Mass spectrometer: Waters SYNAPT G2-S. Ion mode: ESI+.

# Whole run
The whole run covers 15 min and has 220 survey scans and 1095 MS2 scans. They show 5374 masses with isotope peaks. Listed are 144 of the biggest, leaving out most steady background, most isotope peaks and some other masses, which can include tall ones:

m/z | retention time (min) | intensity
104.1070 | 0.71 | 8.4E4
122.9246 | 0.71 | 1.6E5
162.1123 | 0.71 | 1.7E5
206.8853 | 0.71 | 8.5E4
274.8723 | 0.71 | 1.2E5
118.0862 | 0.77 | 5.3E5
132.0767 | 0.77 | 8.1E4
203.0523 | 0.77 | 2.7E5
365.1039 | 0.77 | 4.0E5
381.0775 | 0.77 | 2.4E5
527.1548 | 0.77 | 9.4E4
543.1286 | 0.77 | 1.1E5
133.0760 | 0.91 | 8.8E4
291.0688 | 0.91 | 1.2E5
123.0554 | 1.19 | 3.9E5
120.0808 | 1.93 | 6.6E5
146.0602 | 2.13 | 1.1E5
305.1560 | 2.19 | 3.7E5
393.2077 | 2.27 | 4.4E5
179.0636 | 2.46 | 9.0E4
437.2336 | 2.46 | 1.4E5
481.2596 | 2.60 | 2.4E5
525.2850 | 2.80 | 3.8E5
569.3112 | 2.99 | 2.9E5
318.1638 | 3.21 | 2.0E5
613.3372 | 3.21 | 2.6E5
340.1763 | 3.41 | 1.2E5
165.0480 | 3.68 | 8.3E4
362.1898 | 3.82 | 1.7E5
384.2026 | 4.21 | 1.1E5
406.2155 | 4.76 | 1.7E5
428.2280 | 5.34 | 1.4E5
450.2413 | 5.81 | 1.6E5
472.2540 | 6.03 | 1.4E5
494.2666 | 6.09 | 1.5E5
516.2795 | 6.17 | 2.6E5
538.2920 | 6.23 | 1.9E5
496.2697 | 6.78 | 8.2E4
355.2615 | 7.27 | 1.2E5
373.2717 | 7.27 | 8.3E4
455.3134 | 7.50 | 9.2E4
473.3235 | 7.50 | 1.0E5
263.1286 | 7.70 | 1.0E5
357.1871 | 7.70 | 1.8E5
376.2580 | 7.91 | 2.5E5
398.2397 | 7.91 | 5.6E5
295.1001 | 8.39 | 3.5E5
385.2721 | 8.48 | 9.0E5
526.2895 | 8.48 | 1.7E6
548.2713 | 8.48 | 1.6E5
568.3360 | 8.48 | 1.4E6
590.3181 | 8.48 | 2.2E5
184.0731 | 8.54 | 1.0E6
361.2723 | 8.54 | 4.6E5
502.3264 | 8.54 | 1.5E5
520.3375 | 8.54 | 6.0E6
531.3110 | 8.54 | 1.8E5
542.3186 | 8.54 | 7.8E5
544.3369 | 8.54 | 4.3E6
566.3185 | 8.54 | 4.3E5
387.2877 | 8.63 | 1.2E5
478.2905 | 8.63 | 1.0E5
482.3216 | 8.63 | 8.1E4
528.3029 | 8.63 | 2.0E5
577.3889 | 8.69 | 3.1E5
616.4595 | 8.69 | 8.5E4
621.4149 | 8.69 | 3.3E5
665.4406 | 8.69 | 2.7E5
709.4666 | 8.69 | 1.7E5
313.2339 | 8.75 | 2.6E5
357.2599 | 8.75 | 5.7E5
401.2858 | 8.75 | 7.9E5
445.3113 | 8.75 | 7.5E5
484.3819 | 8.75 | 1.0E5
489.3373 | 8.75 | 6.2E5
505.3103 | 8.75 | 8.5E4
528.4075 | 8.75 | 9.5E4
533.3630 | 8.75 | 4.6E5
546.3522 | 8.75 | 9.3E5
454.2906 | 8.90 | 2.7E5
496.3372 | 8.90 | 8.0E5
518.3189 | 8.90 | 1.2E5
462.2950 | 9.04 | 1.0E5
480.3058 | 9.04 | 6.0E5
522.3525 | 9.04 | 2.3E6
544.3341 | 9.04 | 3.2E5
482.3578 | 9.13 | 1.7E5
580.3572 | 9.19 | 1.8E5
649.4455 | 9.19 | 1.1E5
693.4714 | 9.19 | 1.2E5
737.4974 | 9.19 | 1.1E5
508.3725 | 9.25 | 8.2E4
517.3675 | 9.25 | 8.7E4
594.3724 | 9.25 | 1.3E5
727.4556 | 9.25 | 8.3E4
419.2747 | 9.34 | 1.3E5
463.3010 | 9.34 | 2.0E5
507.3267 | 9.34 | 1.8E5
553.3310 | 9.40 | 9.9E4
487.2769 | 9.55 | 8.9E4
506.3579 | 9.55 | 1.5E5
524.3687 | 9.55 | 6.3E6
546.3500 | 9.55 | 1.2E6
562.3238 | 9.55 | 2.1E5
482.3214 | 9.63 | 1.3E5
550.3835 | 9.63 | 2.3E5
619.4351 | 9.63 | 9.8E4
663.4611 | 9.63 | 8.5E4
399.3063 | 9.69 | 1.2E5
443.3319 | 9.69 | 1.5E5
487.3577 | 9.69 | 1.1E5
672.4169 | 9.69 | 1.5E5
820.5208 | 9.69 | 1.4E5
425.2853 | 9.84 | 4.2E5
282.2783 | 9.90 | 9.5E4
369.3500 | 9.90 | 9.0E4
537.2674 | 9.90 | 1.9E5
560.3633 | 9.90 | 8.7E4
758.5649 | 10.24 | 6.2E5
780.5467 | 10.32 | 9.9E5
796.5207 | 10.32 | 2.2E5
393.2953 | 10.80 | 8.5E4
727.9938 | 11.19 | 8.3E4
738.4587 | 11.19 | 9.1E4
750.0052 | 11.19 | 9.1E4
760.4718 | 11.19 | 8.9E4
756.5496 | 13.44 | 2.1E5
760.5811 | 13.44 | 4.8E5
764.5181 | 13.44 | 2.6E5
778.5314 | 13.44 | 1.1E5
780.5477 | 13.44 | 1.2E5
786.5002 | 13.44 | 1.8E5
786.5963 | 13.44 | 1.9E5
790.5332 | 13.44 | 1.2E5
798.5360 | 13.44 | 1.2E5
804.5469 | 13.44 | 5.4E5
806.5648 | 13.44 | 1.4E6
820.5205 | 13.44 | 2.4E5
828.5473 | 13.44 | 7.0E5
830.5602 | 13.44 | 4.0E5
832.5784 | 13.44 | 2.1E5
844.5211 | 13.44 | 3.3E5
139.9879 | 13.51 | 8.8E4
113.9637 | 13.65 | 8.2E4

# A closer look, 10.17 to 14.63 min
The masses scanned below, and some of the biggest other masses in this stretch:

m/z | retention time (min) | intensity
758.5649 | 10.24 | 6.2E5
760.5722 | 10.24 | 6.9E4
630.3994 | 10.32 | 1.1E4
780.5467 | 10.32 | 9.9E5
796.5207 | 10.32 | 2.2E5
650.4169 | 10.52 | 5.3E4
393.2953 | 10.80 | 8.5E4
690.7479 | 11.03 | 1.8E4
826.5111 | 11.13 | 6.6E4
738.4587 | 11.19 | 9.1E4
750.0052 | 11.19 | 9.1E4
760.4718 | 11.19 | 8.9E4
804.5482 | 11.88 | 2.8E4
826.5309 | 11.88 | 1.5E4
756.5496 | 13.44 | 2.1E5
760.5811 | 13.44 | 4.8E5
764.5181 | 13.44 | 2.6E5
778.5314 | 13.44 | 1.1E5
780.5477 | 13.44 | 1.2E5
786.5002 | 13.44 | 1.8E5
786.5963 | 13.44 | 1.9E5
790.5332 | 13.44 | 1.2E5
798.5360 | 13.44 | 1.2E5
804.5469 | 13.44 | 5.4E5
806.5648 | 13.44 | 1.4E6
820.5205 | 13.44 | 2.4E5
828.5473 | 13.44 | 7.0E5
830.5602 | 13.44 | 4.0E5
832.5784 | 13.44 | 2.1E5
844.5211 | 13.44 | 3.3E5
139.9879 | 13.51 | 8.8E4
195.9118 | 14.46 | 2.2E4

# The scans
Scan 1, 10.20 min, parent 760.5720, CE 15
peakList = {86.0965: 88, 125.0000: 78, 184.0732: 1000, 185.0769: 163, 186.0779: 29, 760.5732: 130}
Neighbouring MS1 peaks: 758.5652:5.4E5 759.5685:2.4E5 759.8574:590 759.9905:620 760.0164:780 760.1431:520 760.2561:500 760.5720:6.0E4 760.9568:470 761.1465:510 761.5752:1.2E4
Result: Likely the lipid PC 34:2 (C42H80NO8P, [M+H]+). The selected precursor is its M+2 isotope peak.

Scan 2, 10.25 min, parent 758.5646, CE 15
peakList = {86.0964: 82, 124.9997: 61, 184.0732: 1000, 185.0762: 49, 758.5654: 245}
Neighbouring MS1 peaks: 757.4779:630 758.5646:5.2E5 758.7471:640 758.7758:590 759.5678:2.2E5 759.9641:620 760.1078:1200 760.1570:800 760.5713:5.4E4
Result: A weak lead: PC 34:2, C42H80NO8P, [M+H]+.
Peak formulas, by exact mass: 86.0964 = C5H12N+; 124.9997 = C2H6O4P+; 184.0732 = C5H15NO4P+; 758.5654 = C42H81NO8P+ precursor

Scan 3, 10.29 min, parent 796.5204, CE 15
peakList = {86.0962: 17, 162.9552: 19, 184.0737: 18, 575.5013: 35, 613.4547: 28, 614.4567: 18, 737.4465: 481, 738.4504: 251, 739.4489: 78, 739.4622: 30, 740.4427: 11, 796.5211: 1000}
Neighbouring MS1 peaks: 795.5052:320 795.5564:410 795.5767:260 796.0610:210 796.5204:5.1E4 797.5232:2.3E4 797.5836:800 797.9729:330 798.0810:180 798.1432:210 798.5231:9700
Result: Comes out with scan 2, and together they fit one molecule, C42H80NO8P, as [M+H]+ there and [M+K]+ here. The ion is then C42H80KNO8P+.

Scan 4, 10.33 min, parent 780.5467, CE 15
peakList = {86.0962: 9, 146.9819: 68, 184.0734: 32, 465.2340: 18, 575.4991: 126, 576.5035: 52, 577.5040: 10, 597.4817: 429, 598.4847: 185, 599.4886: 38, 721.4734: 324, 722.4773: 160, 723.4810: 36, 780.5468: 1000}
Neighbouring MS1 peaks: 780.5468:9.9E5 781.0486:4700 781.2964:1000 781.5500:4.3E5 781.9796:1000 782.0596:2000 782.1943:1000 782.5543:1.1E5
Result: Appears at about the same time as scan 2, and the two masses fit one molecule, C42H80NO8P, as [M+H]+ there and [M+Na]+ here. A weak lead: PC 34:2, C42H80NO8P, [M+Na]+.
Peak formulas, by exact mass: 146.9819 = C2H5NaO4P+; 575.4991 = C35H68NaO4+; 780.5468 = C42H80NNaO8P+ precursor

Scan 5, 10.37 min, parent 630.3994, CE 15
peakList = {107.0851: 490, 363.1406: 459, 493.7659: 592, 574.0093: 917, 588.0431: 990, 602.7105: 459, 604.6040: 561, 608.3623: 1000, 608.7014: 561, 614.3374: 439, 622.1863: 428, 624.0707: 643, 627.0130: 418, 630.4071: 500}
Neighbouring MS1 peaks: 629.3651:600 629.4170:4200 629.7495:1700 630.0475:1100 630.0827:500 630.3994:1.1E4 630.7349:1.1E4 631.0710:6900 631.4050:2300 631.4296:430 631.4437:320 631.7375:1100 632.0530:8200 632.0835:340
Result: No confident formula. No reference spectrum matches. The spectrum may be mixed.

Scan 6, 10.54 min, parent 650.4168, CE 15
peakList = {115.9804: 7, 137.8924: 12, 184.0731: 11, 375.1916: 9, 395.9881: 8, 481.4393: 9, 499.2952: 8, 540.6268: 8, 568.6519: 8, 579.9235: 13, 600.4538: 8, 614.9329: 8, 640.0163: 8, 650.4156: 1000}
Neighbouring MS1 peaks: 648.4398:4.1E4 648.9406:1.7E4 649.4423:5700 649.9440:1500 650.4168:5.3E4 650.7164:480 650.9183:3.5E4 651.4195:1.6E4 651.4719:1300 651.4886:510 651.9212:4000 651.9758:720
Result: ether phosphatidylcholine; PC O-28:7; C36H60NO7P; [M+H]+.
Peak formulas, by exact mass: 184.0731 = C5H15NO4P+; 375.1916 = C18H32O6P+; 481.4393 = C34H57O+ (C2H4NO6P lost); 650.4156 = C36H61NO7P+ precursor

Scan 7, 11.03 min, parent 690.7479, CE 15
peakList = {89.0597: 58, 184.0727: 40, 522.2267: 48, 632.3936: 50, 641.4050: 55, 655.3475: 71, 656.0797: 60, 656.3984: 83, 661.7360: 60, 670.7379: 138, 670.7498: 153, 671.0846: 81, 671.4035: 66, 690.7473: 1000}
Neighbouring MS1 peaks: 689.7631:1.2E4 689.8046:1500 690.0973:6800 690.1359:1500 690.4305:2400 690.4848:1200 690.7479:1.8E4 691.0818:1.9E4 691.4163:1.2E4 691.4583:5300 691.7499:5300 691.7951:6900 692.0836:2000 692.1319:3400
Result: No confident formula. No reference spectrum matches. The spectrum may be mixed.

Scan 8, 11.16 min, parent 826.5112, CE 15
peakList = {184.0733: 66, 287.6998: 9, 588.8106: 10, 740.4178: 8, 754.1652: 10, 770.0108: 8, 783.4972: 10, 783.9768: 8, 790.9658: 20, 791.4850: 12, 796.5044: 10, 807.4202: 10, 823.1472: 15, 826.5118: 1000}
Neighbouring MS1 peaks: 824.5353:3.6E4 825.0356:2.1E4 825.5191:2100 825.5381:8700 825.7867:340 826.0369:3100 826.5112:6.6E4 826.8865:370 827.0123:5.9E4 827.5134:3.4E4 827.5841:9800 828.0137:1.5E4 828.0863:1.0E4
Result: No confident formula. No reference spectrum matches. The spectrum may be mixed.

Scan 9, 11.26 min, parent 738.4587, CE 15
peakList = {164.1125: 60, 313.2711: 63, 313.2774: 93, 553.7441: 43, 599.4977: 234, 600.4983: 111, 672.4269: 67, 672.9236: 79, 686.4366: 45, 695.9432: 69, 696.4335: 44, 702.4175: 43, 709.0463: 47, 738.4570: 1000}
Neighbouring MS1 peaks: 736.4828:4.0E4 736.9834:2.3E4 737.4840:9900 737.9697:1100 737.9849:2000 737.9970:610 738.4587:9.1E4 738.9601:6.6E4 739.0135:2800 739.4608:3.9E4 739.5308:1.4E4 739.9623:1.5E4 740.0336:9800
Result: No confident formula. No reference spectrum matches.

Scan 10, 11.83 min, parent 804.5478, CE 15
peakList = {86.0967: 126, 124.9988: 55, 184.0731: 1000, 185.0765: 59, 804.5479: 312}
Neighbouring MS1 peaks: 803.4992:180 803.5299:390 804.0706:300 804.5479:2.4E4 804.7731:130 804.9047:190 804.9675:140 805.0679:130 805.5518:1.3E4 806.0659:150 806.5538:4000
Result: [M+H]+ of PC 38:7, C46H78NO8P (rule-based lipid annotation). Sum composition; the individual chains are not resolved.
Peak formulas, by exact mass: 86.0967 = C5H12N+; 124.9988 = C2H6O4P+; 184.0731 = C5H15NO4P+; 804.5479 = C46H79NO8P+ precursor

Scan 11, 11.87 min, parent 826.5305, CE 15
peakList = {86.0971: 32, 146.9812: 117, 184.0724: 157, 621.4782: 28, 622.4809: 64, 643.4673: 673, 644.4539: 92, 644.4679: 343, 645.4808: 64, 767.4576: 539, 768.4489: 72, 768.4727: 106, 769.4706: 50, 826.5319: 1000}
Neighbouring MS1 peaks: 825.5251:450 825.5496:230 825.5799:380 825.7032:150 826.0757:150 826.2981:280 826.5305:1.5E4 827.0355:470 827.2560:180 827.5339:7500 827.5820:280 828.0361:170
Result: Appears at about the same time as scan 10, and the two masses fit one molecule, C46H78NO8P, as [M+H]+ there and [M+Na]+ here. So this ion is probably C46H78NNaO8P+.
Peak formulas, by exact mass: 86.0971 = C5H12N+; 146.9812 = C2H5NaO4P+; 768.4727 = C43H70NaO8P+•; 826.5319 = C46H78NNaO8P+ precursor

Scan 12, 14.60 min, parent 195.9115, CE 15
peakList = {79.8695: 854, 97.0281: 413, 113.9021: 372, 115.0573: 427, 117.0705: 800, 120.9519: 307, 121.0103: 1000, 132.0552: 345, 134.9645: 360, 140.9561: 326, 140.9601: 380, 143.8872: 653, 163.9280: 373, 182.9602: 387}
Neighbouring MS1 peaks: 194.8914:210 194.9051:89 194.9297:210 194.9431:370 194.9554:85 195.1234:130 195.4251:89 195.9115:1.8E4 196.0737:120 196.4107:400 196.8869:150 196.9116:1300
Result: No confident formula. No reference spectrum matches.

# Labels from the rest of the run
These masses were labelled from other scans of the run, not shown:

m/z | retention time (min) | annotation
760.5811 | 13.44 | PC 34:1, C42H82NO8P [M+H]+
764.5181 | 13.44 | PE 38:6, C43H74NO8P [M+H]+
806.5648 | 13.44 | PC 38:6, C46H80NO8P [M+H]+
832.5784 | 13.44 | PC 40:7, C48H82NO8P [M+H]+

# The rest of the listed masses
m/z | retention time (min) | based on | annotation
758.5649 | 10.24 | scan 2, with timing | probably [M+H]+ of the molecule that gives 780.5467 (tentatively PC 34:2)
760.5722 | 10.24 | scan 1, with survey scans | probably an isotope peak of 758.5649
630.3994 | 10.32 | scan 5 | unlabelled
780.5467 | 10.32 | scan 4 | tentatively PC 34:2, C42H80NO8P [M+Na]+
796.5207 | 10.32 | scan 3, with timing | probably [M+K]+ of the molecule that gives 780.5467 (tentatively PC 34:2)
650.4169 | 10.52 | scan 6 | PC O-28:7, C36H60NO7P [M+H]+, though it lies in a PEG-type series
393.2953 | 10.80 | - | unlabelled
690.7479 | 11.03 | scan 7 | unlabelled
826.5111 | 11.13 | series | likely a PEG-type polymer or detergent, in a series with steps of C2H4O
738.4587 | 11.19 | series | likely a PEG-type polymer or detergent, in a series with steps of C2H4O
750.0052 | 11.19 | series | likely a PEG-type polymer or detergent, in a series with steps of C2H4O
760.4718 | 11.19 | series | likely a PEG-type polymer or detergent, in a series with steps of C2H4O
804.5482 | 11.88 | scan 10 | PC 38:7, C46H78NO8P [M+H]+
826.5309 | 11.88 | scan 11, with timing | probably [M+Na]+ of the molecule that gives 804.5482 (PC 38:7)
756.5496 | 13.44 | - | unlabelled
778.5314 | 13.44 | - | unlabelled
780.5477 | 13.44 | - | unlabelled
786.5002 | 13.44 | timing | probably [M+Na]+ of the molecule that gives 764.5181 (PE 38:6)
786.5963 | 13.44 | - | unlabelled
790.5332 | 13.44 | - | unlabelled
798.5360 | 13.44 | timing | probably [M+K]+ of the molecule that gives 760.5811 (PC 34:1)
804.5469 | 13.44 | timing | probably [M+2Na-H]+ of the molecule that gives 760.5811 (PC 34:1)
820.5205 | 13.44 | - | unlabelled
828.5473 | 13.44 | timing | probably [M+Na]+ of the molecule that gives 806.5648 (PC 38:6)
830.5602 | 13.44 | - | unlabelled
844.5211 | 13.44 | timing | probably [M+K]+ of the molecule that gives 806.5648 (PC 38:6)
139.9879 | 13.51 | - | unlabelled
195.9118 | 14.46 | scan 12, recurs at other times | unlabelled (perhaps background, or a peak's tail)

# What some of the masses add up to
- At 10.32 min, 3 masses probably come from one molecule, tentatively PC 34:2 (C42H80NO8P): 780.5467 [M+Na]+, 758.5649 [M+H]+ and 796.5207 [M+K]+.
- At 11.88 min, 2 masses probably come from one molecule, PC 38:7 (C46H78NO8P): 804.5482 [M+H]+ and 826.5309 [M+Na]+.
- At 13.44 min, 3 masses probably come from one molecule, PC 38:6 (C46H80NO8P): 806.5648 [M+H]+, 828.5473 [M+Na]+ and 844.5211 [M+K]+.
- At 13.44 min, 3 masses probably come from one molecule, PC 34:1 (C42H82NO8P): 760.5811 [M+H]+, 798.5360 [M+K]+ and 804.5469 [M+2Na-H]+.
- At 13.44 min, 2 masses probably come from one molecule, PE 38:6 (C43H74NO8P): 764.5181 [M+H]+ and 786.5002 [M+Na]+.